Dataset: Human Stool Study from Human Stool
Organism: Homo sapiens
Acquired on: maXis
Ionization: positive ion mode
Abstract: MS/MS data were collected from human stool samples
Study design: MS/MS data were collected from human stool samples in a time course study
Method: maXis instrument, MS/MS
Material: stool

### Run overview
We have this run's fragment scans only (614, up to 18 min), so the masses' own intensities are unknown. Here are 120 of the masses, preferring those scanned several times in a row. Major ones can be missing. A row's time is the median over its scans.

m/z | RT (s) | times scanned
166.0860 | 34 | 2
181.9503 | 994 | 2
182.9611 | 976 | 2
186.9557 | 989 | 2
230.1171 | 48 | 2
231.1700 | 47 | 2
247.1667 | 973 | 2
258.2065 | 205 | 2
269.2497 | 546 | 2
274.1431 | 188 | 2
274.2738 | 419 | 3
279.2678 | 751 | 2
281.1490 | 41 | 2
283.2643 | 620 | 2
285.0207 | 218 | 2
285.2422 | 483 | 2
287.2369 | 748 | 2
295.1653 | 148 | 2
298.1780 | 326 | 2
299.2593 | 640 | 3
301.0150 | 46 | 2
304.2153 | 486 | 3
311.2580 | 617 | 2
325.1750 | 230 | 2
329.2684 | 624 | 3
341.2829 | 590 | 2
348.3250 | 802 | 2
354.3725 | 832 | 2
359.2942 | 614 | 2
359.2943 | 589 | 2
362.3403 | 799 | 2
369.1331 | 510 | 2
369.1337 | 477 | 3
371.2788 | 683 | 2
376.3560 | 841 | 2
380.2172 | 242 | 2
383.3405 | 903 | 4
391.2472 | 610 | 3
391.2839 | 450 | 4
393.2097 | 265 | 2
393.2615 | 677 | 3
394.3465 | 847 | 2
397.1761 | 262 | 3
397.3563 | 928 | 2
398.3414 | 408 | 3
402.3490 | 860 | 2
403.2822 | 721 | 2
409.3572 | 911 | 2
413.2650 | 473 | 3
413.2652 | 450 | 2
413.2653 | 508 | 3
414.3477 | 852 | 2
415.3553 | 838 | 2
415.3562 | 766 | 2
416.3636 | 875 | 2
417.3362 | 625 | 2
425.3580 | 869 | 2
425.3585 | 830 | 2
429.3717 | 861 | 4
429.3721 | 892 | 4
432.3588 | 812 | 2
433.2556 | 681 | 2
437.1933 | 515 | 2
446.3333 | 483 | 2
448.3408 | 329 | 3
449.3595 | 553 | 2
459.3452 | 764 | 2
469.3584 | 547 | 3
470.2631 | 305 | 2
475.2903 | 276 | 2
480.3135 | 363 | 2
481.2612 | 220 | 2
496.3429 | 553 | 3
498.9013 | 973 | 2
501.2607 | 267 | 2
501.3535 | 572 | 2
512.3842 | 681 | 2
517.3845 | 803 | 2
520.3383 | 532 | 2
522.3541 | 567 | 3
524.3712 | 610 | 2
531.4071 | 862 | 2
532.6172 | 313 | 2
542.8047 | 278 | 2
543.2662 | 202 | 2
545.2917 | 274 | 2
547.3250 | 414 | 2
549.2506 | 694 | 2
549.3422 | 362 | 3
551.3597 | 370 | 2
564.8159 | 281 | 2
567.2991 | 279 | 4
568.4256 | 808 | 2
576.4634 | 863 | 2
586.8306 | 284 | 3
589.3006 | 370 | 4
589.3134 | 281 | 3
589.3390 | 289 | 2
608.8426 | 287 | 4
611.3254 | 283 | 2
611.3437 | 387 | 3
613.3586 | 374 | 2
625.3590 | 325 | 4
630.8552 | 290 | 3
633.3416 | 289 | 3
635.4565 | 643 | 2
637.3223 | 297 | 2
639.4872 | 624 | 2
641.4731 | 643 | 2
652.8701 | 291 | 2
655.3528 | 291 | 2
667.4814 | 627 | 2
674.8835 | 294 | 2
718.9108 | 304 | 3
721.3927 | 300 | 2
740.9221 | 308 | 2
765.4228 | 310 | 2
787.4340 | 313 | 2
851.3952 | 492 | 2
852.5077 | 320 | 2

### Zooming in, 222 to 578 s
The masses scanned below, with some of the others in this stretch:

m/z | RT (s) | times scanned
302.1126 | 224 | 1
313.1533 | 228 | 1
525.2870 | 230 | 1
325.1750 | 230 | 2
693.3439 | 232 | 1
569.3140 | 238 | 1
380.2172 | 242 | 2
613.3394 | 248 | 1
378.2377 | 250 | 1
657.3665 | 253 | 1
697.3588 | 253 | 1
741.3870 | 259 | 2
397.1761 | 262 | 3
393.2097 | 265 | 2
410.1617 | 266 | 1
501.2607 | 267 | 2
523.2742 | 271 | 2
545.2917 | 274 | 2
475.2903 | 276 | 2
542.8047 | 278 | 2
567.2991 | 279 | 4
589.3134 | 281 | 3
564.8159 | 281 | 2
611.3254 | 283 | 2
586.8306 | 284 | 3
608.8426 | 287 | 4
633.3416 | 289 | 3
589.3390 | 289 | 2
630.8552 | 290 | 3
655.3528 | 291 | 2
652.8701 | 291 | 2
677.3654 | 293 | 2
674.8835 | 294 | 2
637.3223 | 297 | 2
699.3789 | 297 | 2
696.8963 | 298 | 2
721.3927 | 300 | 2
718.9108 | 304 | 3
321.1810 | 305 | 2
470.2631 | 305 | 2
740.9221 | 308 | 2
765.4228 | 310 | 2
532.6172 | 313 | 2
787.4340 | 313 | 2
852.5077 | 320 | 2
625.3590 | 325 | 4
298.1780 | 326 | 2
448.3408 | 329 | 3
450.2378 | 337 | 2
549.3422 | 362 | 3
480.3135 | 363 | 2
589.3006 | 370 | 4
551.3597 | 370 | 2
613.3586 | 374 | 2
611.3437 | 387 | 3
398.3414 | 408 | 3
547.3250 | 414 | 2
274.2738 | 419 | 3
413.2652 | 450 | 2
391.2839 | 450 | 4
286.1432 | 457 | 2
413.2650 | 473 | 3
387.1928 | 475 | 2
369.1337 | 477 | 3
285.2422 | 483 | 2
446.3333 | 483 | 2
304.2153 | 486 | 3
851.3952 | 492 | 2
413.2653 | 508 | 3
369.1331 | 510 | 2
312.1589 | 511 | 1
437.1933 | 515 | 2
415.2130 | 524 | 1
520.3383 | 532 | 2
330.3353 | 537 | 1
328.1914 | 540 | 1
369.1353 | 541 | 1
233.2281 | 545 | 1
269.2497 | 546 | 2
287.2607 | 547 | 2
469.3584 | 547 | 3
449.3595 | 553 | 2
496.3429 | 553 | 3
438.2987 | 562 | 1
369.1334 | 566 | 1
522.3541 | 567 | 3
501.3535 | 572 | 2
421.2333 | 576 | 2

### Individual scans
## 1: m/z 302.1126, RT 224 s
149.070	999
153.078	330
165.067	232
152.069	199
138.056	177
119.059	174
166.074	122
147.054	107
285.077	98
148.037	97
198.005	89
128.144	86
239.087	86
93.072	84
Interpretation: Likely formula C15H15N3O4 ([M+H]+, ion C15H16N3O4+). This scan alone may not settle the call. Estimated probability 0.76.
Ranked candidates for C15H15N3O4 [M+H]+:
  Cc1ncc(CO)c(C=NNc2ccc(C(=O)O)cc2)c1O, p=0.38
  Cc1ncc(CO)c(C=NN=Cc2ccc(O)c(O)c2)c1O, p=0.06
  other, p=0.56
Peak formulas, by exact mass:
  119.059 = C7H7N2+
  138.056 = C7H8NO2+
  147.054 = C8H7N2O+
  148.037 = C3H6N3O4+
  149.070 = C8H9N2O+
  152.069 = C8H10NO2+
  165.067 = C8H9N2O2+

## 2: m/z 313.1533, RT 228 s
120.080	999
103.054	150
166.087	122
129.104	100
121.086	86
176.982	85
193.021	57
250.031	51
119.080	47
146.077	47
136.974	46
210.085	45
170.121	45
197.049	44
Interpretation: Tentatively Phe-Phe, NC(Cc1ccccc1)C(=O)NC(Cc1ccccc1)C(=O)O or a related isomer (C18H20N2O3, [M+H]+). Estimated probability 0.58.
Peak formulas, by exact mass:
  103.054 = C8H7+
  119.080 = C4H11N2O2+
  120.080 = C8H10N+
  129.104 = C6H13N2O+
  166.087 = C9H12NO2+

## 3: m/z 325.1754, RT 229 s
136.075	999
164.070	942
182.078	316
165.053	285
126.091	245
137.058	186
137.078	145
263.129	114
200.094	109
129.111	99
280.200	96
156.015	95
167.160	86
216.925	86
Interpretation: Tentative composition C16H25N2O5+. The call may need more than this one scan. Estimated probability 0.65.
Peak formulas, by exact mass:
  126.091 = C7H12NO+
  136.075 = C8H10NO+
  137.058 = C3H9N2O4+
  164.070 = C9H10NO2+
  165.053 = C9H9O3+
  200.094 = C9H14NO4+
  263.129 = C15H19O4+

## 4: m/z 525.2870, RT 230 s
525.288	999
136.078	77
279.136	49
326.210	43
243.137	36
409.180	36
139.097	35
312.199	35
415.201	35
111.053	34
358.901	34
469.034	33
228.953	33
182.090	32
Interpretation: Tentative composition C22H46NaO12+. This ion alone may not settle the call.

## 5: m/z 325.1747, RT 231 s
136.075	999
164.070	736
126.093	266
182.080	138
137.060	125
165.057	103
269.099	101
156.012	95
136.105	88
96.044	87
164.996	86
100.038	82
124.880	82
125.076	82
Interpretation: Tentative composition C16H25N2O5+. The call may need more than this one scan. Estimated probability 0.66.
Peak formulas, by exact mass:
  96.044 = C5H6NO+
  100.038 = C4H6NO2+
  126.093 = C7H12NO+
  136.075 = C8H10NO+
  137.060 = C8H9O2+
  164.070 = C9H10NO2+
  182.080 = C9H12NO3+

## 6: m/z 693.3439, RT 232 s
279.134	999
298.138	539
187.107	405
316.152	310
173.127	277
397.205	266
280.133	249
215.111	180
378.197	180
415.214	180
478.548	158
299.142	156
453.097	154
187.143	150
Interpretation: Likely formula C32H48N6O11 ([M+H]+, ion C32H49N6O11+). Estimated probability 0.88. Likely class: Polypeptides. This scan alone may not settle the call.
Ranked candidates for C32H48N6O11 [M+H]+:
  CC(C)C(NC(=O)C(N)CC(=O)O)C(=O)NC(C(=O)NC(C(=O)N1CCCC1C(=O)NC(Cc1ccc(O)cc1)C(=O)O)C(C)C)C(C)O (in silico), p=0.16
  other, p=0.84
Peak formulas, by exact mass:
  187.107 = C8H15N2O3+
  187.143 = C9H19N2O2+
  280.133 = C18H18NO2+
  453.097 = C16H17N6O10+

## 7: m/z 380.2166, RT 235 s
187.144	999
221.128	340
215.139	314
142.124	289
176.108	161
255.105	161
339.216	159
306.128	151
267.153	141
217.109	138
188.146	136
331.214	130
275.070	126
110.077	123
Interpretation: Tentative composition C19H30N3O5+. This scan alone may not settle the call. Estimated probability 0.82.
Ranked candidates for C19H29N3O5 [M+H]+:
  Thr-Leu-Phe, CC(C)CC(NC(=O)C(N)C(C)O)C(=O)NC(Cc1ccccc1)C(=O)O, p=0.15
  Thr-Ile-Phe, CCC(C)C(NC(=O)C(N)C(C)O)C(=O)NC(Cc1ccccc1)C(=O)O, p=0.15
  Thr-Phe-Leu, CC(C)CC(NC(=O)C(Cc1ccccc1)NC(=O)C(N)C(C)O)C(=O)O, p=0.05
  Thr-Phe-Ile, CCC(C)C(NC(=O)C(Cc1ccccc1)NC(=O)C(N)C(C)O)C(=O)O, p=0.04
  other, p=0.61
Peak formulas, by exact mass:
  142.124 = C8H16NO+
  176.108 = C11H14NO+
  187.144 = C9H19N2O2+
  215.139 = C10H19N2O3+
  221.128 = C12H17N2O2+

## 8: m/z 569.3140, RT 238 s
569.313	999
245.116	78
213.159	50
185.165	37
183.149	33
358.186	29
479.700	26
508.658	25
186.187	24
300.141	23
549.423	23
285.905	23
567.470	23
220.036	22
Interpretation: Tentative composition C24H50NaO13+. This ion alone may not settle the call.

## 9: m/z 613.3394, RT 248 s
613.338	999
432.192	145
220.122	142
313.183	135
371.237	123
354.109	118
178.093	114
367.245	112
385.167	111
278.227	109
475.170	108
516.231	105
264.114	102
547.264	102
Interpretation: Tentative composition C26H54NaO14+. This ion alone may not settle the call.

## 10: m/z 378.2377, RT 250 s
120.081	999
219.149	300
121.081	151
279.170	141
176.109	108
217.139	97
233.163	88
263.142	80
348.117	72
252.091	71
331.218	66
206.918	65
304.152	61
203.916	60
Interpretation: Tentative composition C20H32N3O4+. Estimated probability 0.59.
Ranked candidates for C20H31N3O4 [M+H]+:
  Phe-Val-Leu, CC(C)CC(NC(=O)C(NC(=O)C(N)Cc1ccccc1)C(C)C)C(=O)O, p=0.13
  Phe-Val-Ile, CCC(C)C(NC(=O)C(NC(=O)C(N)Cc1ccccc1)C(C)C)C(=O)O, p=0.08
  Val-Phe-Ile, CCC(C)C(NC(=O)C(Cc1ccccc1)NC(=O)C(N)C(C)C)C(=O)O, p=0.05
  Phe-Leu-Val, CC(C)CC(NC(=O)C(N)Cc1ccccc1)C(=O)NC(C(=O)O)C(C)C, p=0.04
  Phe-Ile-Val, CCC(C)C(NC(=O)C(N)Cc1ccccc1)C(=O)NC(C(=O)O)C(C)C, p=0.04
  other, p=0.66
Peak formulas, by exact mass:
  120.081 = C8H10N+
  176.109 = C11H14NO+
  219.149 = C13H19N2O+
  233.163 = C14H21N2O+
  279.170 = C15H23N2O3+
  304.152 = C17H22NO4+

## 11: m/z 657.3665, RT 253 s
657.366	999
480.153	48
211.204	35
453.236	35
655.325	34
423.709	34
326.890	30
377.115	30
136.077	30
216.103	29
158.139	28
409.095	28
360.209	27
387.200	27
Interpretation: Ion formula C28H58NaO15+; adduct and structure open. This ion alone may not settle the call.

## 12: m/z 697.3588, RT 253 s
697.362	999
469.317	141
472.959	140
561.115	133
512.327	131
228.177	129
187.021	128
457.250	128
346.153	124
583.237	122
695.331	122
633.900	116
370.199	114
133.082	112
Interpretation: Tentative composition C30H58NaO16+. This ion alone may not settle the call.

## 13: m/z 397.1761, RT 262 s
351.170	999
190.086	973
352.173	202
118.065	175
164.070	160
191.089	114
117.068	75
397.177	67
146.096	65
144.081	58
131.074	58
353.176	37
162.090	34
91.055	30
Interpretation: [M+H]+ of C22H24N2O5. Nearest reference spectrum Benazeprilat, O=C(O)CN1C(=O)C(NC(CCc2ccccc2)C(=O)O)CCc2ccccc21; the fit is partial, so an isomer is as likely.
Peak formulas, by exact mass:
  91.055 = C7H7+
  117.068 = C9H9+
  118.065 = C8H8N+
  144.081 = C10H10N+
  146.096 = C10H12N+
  162.090 = C10H12NO+
  164.070 = C9H10NO2+
  190.086 = C11H12NO2+
  351.170 = C21H23N2O3+
  397.177 = C22H25N2O5+ precursor

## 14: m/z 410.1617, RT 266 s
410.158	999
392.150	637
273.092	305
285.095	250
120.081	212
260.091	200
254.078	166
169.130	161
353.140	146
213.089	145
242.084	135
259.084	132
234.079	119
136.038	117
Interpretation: Likely formula C23H23NO6 ([M+H]+, ion C23H24NO6+). This scan alone may not settle the call. Estimated probability 0.89.
Peak formulas, by exact mass:
  120.081 = C8H10N+
  136.038 = C7H6NO2+
  213.089 = C14H13O2+
  242.084 = C14H12NO3+
  260.091 = C14H14NO4+
  273.092 = C19H13O2+
  353.140 = C21H21O5+
  392.150 = C23H22NO5+
  410.158 = C23H24NO6+ precursor

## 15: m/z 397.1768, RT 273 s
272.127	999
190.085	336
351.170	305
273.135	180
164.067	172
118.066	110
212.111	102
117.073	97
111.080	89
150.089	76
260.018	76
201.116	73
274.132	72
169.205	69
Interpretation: Benazeprilat, O=C(O)CN1C(=O)C(NC(CCc2ccccc2)C(=O)O)CCc2ccccc21 or a close isomer (C22H24N2O5, [M+H]+). Estimated probability 1.00.
Peak formulas, by exact mass:
  111.080 = C7H11O+
  118.066 = C8H8N+
  190.085 = C11H12NO2+
  272.127 = C16H18NO3+
  351.170 = C21H23N2O3+

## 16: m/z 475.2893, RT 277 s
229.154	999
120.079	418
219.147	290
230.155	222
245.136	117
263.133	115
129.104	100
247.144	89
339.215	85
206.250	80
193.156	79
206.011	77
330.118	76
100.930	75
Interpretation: Likely formula C25H38N4O5 ([M+H]+, ion C25H39N4O5+). This scan alone may not settle the call. Estimated probability 0.91.
Ranked candidates for C25H38N4O5 [M+H]+:
  CCC(C)C(NC(=O)C1CCCN1C(=O)C(Cc1ccccc1)NC(=O)C(N)C(C)C)C(=O)O (in silico), p=0.11
  CC(C)CC(NC(=O)C1CCCN1C(=O)C(Cc1ccccc1)NC(=O)C(N)C(C)C)C(=O)O (in silico), p=0.04
  other, p=0.85
Peak formulas, by exact mass:
  120.079 = C8H10N+
  129.104 = C6H13N2O+
  229.154 = C11H21N2O3+
  245.136 = C12H21O5+
  247.144 = C14H19N2O2+
  263.133 = C9H19N4O5+

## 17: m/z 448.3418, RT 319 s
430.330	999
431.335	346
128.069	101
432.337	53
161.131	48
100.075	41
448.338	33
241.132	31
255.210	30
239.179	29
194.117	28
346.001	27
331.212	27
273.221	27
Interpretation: Ion formula C27H46NO4+; adduct and structure open. Estimated probability 1.00.
Peak formulas, by exact mass:
  100.075 = C5H10NO+
  128.069 = C6H10NO2+
  161.131 = C12H17+
  430.330 = C27H44NO3+
  448.338 = C27H46NO4+ precursor

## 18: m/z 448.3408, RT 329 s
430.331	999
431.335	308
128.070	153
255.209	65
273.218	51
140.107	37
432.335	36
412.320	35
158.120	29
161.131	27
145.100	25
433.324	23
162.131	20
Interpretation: Ion formula C27H46NO4+; adduct and structure open. Estimated probability 1.00. Likely class: Steroids and steroid derivatives.
Peak formulas, by exact mass:
  128.070 = C6H10NO2+
  255.209 = C19H27+
  273.218 = C19H29O+
  430.331 = C27H44NO3+

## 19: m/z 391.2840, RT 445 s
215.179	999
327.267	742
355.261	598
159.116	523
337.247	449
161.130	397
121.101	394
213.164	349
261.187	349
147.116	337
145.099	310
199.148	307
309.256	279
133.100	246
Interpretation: Formula C24H38O4, ion [M+H]+. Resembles 12-Ketolithocholic acid (C12(C)CCC(O)CC1CCC1C2CC(=O)C2(C)C(C(C)CCC(=O)O)CCC12) but not peak for peak; possibly an isomer.
Peak formulas, by exact mass:
  121.101 = C9H13+
  133.100 = C10H13+
  145.099 = C11H13+
  147.116 = C11H15+
  159.116 = C12H15+
  199.148 = C15H19+
  213.164 = C16H21+
  215.179 = C16H23+
  261.187 = C17H25O2+
  309.256 = C23H33+
  327.267 = C23H35O+
  355.261 = C24H35O2+

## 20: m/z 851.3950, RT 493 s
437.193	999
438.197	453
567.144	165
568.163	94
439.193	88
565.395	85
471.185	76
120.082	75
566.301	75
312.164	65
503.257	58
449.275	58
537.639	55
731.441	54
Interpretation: Tentative composition C48H60NaO12+. This scan alone may not settle the call. Estimated probability 0.76.

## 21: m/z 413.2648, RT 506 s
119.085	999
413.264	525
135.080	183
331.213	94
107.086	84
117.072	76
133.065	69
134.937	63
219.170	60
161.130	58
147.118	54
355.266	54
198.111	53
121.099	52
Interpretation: Likely 12-Ketolithocholic acid, CC(CCC(=O)O)C1CCC2C3CCC4CC(O)CCC4(C)C3CC(=O)C12C or a close isomer (C24H38O4, [M+Na]+). Estimated probability 0.74. Likely class: Steroids and steroid derivatives. This scan alone may not settle the call.
Ranked candidates for C24H38O4 [M+Na]+:
  12-Ketolithocholic acid, CC(CCC(=O)O)C1CCC2C3CCC4CC(O)CCC4(C)C3CC(=O)C12C, p=0.29
  3a,7k-chenodeoxy-cholic-acid, CC(CCC(=O)O)C1CCC2C3C(=O)CC4CC(O)CCC4(C)C3CCC12C, p=0.27
  CC(CCC(=O)O)C1CCC2C3CC(=O)C4CC(O)CCC4(C)C3CCC12C, p=0.08
  other, p=0.36
Peak formulas, by exact mass:
  107.086 = C8H11+
  117.072 = C9H9+
  133.065 = C9H9O+
  147.118 = C11H15+
  219.170 = C13H24NaO+
  355.266 = C24H35O2+
  413.264 = C24H38NaO4+ precursor

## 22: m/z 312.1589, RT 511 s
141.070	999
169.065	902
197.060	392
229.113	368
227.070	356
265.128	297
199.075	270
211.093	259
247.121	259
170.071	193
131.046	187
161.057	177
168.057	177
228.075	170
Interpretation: [M+H]+ of C19H21NO3, probably Piperettine, O=C(C=CC=CC=Cc1ccc2c(c1)OCO2)N1CCCCC1. Estimated probability 0.70.
Ranked candidates for C19H21NO3 [M+H]+:
  Piperettine, O=C(C=CC=CC=Cc1ccc2c(c1)OCO2)N1CCCCC1, p=0.70
  other, p=0.30
Peak formulas, by exact mass:
  141.070 = C11H9+
  169.065 = C12H9O+
  197.060 = C13H9O2+
  199.075 = C13H11O2+ (*C=CC=CC=Cc1ccc2c(c1)OCO2)
  227.070 = C14H11O3+ (*C(=O)C=CC=CC=Cc1ccc2c(c1)OCO2)

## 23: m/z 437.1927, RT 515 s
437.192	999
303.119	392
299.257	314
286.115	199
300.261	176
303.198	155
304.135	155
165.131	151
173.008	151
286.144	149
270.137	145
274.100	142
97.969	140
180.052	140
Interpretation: Tentative composition C24H30NaO6+. This scan alone may not settle the call.

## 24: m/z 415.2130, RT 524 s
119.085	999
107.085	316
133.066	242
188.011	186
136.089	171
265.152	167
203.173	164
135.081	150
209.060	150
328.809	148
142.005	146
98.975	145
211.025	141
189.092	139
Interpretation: Likely formula C22H32O6 ([M+Na]+, ion C22H32NaO6+). This scan alone may not settle the call. Estimated probability 0.71.
Ranked candidates for C22H32O6 [M+Na]+:
  CC(=O)OCC(=CC(=O)O)CCC1C(C=O)=CC(O)C2C(C)(C)CCCC12C, p=0.27
  other, p=0.73
Peak formulas, by exact mass:
  119.085 = C9H11+
  133.066 = C9H9O+
  135.081 = C9H11O+
  189.092 = C12H13O2+
  209.060 = C14H9O2+
  211.025 = C9H7O6+

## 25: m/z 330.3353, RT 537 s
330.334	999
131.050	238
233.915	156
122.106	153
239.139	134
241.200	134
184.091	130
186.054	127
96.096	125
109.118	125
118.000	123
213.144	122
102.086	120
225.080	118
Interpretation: Tentative composition C20H44NO2+. This scan alone may not settle the call. Some main peaks are unassigned, so the spectrum may be mixed.

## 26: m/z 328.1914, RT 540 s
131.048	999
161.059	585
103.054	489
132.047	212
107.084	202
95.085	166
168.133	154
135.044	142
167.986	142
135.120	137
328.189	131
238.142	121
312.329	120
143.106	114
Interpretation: Tentative composition C20H26NO3+. Estimated probability 0.84.
Peak formulas, by exact mass:
  95.085 = C7H11+
  103.054 = C8H7+
  131.048 = C9H7O+
  135.044 = C8H7O2+
  143.106 = C8H15O2+
  161.059 = C10H9O2+
  238.142 = C13H20NO3+
  328.189 = C20H26NO3+ precursor

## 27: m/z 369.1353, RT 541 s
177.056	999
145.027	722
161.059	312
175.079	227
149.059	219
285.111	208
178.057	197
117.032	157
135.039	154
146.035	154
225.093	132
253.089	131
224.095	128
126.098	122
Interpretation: Likely formula C21H20O6 ([M+H]+, ion C21H21O6+). Estimated probability 0.80.
Ranked candidates for C21H20O6 [M+H]+:
  COc1cc(C=CC(=O)CC(=O)C=Cc2cccc(O)c2OC)ccc1O, p=0.10
  COc1cc(C=CC(=O)CC(=O)C=Cc2ccc(O)c(CO)c2)ccc1O, p=0.04
  COc1ccc(C=CC(=O)CC(=O)C=Cc2cccc(O)c2OC)cc1O, p=0.04
  COc1ccc(C=CC(=O)CC(=O)C=Cc2ccc(O)c(OC)c2)cc1O, p=0.04
  other, p=0.78
Peak formulas, by exact mass:
  117.032 = C8H5O+
  145.027 = C9H5O2+
  149.059 = C9H9O2+
  161.059 = C10H9O2+
  177.056 = C10H9O3+
  225.093 = C15H13O2+
  253.089 = C16H13O3+
  285.111 = C17H17O4+

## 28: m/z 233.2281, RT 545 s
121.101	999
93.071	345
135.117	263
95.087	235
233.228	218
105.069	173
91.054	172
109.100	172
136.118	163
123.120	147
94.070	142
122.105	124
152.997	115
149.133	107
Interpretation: Tentative composition C17H29+. Estimated probability 0.55.
Peak formulas, by exact mass:
  91.054 = C7H7+
  93.071 = C7H9+
  95.087 = C7H11+
  105.069 = C8H9+
  109.100 = C8H13+
  121.101 = C9H13+
  135.117 = C10H15+
  149.133 = C11H17+
  233.228 = C17H29+ precursor

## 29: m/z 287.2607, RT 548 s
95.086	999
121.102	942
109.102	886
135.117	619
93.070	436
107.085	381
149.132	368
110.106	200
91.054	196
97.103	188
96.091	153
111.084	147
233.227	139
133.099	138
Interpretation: Likely formula C17H34O3 ([M+H]+, ion C17H35O3+). This scan alone may not settle the call. Estimated probability 0.77.
Peak formulas, by exact mass:
  91.054 = C7H7+
  93.070 = C7H9+
  95.086 = C7H11+
  97.103 = C7H13+
  107.085 = C8H11+
  109.102 = C8H13+
  121.102 = C9H13+
  135.117 = C10H15+
  149.132 = C11H17+
  233.227 = C17H29+

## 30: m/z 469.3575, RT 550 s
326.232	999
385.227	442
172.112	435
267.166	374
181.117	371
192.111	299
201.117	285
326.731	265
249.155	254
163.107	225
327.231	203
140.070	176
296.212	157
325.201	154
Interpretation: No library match. Formula: undetermined.

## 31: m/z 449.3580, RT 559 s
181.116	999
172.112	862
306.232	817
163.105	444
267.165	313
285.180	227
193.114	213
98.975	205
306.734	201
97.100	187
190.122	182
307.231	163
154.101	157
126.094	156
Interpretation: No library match. Formula: undetermined. Fragments with one fitting formula: 97.100 C7H13+.

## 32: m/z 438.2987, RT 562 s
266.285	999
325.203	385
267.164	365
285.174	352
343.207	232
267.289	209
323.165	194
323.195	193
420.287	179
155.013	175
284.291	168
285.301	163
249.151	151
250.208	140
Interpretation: Likely the lipid LPE O-16:1 (C21H44NO6P, [M+H]+). This scan alone may not settle the call. Estimated probability 0.78.
Peak formulas, by exact mass:
  266.285 = C18H36N+
  323.165 = C14H28O6P+
  323.195 = C15H32O5P+
  343.207 = C18H32O4P+
  420.287 = C21H43NO5P+

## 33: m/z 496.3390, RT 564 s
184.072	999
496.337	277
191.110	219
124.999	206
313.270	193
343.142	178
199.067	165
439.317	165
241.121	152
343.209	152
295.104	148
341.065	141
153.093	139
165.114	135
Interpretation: Tentative composition C24H51NO7P+. Estimated probability 0.78.
Peak formulas, by exact mass:
  124.999 = C2H6O4P+
  165.114 = C7H17O4+
  184.072 = C5H15NO4P+
  439.317 = C22H48O6P+
  496.337 = C24H51NO7P+ precursor

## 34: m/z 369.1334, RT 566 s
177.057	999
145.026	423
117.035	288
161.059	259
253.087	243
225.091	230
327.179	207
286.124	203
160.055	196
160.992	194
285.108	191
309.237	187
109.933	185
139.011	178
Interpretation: Ion formula C21H21O6+; adduct and structure open. Some main peaks are unassigned, so the spectrum may be mixed.

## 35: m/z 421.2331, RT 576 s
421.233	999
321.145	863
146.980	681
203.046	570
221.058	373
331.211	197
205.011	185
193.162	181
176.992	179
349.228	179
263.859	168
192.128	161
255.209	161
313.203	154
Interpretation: [M+Na]+ of C18H39O7P; best candidate, uncertain: Tri(butoxyethyl)phosphate, CCCCOCCOP(=O)(OCCOCCCC)OCCOCCCC.

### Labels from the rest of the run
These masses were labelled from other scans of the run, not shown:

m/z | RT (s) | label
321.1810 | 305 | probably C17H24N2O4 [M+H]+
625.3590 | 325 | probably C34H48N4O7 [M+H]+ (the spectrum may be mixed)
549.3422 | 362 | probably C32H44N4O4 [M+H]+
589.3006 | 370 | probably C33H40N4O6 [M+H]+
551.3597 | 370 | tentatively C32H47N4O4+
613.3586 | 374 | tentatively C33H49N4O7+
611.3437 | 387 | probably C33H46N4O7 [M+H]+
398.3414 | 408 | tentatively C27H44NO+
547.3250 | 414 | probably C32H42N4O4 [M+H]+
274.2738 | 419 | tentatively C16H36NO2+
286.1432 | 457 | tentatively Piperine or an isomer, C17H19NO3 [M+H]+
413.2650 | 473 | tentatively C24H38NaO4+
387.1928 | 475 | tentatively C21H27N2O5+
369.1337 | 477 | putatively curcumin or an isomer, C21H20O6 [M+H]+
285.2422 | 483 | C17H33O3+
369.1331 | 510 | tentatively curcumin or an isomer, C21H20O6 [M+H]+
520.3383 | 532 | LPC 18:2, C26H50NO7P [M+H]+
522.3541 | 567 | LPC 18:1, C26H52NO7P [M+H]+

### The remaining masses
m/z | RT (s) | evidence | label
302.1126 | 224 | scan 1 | probably C15H15N3O4 [M+H]+
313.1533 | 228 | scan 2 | tentatively Phe-Phe or an isomer, C18H20N2O3 [M+H]+
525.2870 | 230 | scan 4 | tentatively C22H46NaO12+, in a PEG-type series, so probably a contaminant
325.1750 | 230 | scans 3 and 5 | tentatively C16H25N2O5+
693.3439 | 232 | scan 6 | probably C32H48N6O11 [M+H]+
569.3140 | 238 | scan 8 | tentatively C24H50NaO13+, in a PEG-type series, so probably a contaminant
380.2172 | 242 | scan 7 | tentatively C19H30N3O5+
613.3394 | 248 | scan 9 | tentatively C26H54NaO14+, in a PEG-type series, so probably a contaminant
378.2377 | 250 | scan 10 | tentatively C20H32N3O4+
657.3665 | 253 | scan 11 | probably C28H58NaO15+, in a PEG-type series, so probably a contaminant
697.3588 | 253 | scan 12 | tentatively C30H58NaO16+
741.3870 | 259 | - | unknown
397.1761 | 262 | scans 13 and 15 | Benazeprilat or an isomer, C22H24N2O5 [M+H]+
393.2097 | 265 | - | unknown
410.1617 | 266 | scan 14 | probably C23H23NO6 [M+H]+
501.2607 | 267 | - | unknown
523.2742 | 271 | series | probably a PEG-type polymer or detergent, one of a series 44.026 Da apart in neutral mass
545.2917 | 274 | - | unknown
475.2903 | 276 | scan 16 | probably C25H38N4O5 [M+H]+
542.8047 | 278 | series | probably a PEG-type polymer or detergent, one of a series 44.026 Da apart in neutral mass
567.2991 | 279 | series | probably a PEG-type polymer or detergent, one of a series 44.026 Da apart in neutral mass
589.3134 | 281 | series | probably a PEG-type polymer or detergent, one of a series 44.026 Da apart in neutral mass
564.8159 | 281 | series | probably a PEG-type polymer or detergent, one of a series 44.026 Da apart in neutral mass
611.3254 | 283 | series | probably a PEG-type polymer or detergent, one of a series 44.026 Da apart in neutral mass
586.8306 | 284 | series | probably a PEG-type polymer or detergent, one of a series 44.026 Da apart in neutral mass
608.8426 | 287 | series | probably a PEG-type polymer or detergent, one of a series 44.026 Da apart in neutral mass
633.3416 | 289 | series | probably a PEG-type polymer or detergent, one of a series 44.026 Da apart in neutral mass
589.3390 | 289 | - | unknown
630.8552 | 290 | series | probably a PEG-type polymer or detergent, one of a series 44.026 Da apart in neutral mass
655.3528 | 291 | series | probably a PEG-type polymer or detergent, one of a series 44.026 Da apart in neutral mass
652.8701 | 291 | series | probably a PEG-type polymer or detergent, one of a series 44.026 Da apart in neutral mass
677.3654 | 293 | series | probably a PEG-type polymer or detergent, one of a series 44.026 Da apart in neutral mass
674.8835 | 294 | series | probably a PEG-type polymer or detergent, one of a series 44.026 Da apart in neutral mass
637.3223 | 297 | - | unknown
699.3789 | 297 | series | probably a PEG-type polymer or detergent, one of a series 44.026 Da apart in neutral mass
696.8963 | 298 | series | probably a PEG-type polymer or detergent, one of a series 44.026 Da apart in neutral mass
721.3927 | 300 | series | probably a PEG-type polymer or detergent, one of a series 44.026 Da apart in neutral mass
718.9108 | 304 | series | probably a PEG-type polymer or detergent, one of a series 44.026 Da apart in neutral mass
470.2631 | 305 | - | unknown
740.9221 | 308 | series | probably a PEG-type polymer or detergent, one of a series 44.026 Da apart in neutral mass
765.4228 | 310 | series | probably a PEG-type polymer or detergent, one of a series 44.026 Da apart in neutral mass
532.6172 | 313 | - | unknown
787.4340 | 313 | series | probably a PEG-type polymer or detergent, one of a series 44.026 Da apart in neutral mass
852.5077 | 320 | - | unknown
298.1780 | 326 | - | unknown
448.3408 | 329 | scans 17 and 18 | C27H46NO4+
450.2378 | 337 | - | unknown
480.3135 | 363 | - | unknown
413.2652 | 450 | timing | probably [M+Na]+ of the molecule that gives 391.2839 (tentatively 12-Ketolithocholic acid or an isomer)
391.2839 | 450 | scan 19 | tentatively 12-Ketolithocholic acid or an isomer, C24H38O4 [M+H]+
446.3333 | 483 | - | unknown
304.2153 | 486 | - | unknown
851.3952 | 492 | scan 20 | tentatively C48H60NaO12+
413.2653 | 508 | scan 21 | likely 12-Ketolithocholic acid or an isomer, C24H38O4 [M+Na]+
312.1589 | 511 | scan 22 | likely Piperettine, C19H21NO3 [M+H]+
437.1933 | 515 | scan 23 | tentatively C24H30NaO6+
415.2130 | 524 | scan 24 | probably C22H32O6 [M+Na]+
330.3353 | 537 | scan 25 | tentatively C20H44NO2+ (the spectrum may be mixed)
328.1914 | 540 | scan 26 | tentatively C20H26NO3+
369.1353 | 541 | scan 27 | probably C21H20O6 [M+H]+
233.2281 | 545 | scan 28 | tentatively C17H29+
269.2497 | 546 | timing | probably [M+H-H2O]+ of the molecule that gives 287.2607 (C17H34O3)
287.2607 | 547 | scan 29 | probably C17H34O3 [M+H]+
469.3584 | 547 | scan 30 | unknown
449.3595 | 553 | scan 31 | unknown
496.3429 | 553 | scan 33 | tentatively C24H51NO7P+
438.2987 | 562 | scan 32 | likely LPE O-16:1, C21H44NO6P [M+H]+
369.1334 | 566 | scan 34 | probably C21H21O6+ (the spectrum may be mixed)
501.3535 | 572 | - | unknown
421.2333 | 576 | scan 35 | tentatively Tri(butoxyethyl)phosphate, C18H39O7P [M+Na]+, usually a lab contaminant

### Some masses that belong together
- At 450 s, 2 masses probably come from one molecule, tentatively 12-Ketolithocholic acid or an isomer (C24H38O4): 391.2839 [M+H]+ and 413.2652 [M+Na]+.
- At 547 s, 2 masses probably come from one molecule, C17H34O3: 287.2607 [M+H]+ and 269.2497 [M+H-H2O]+.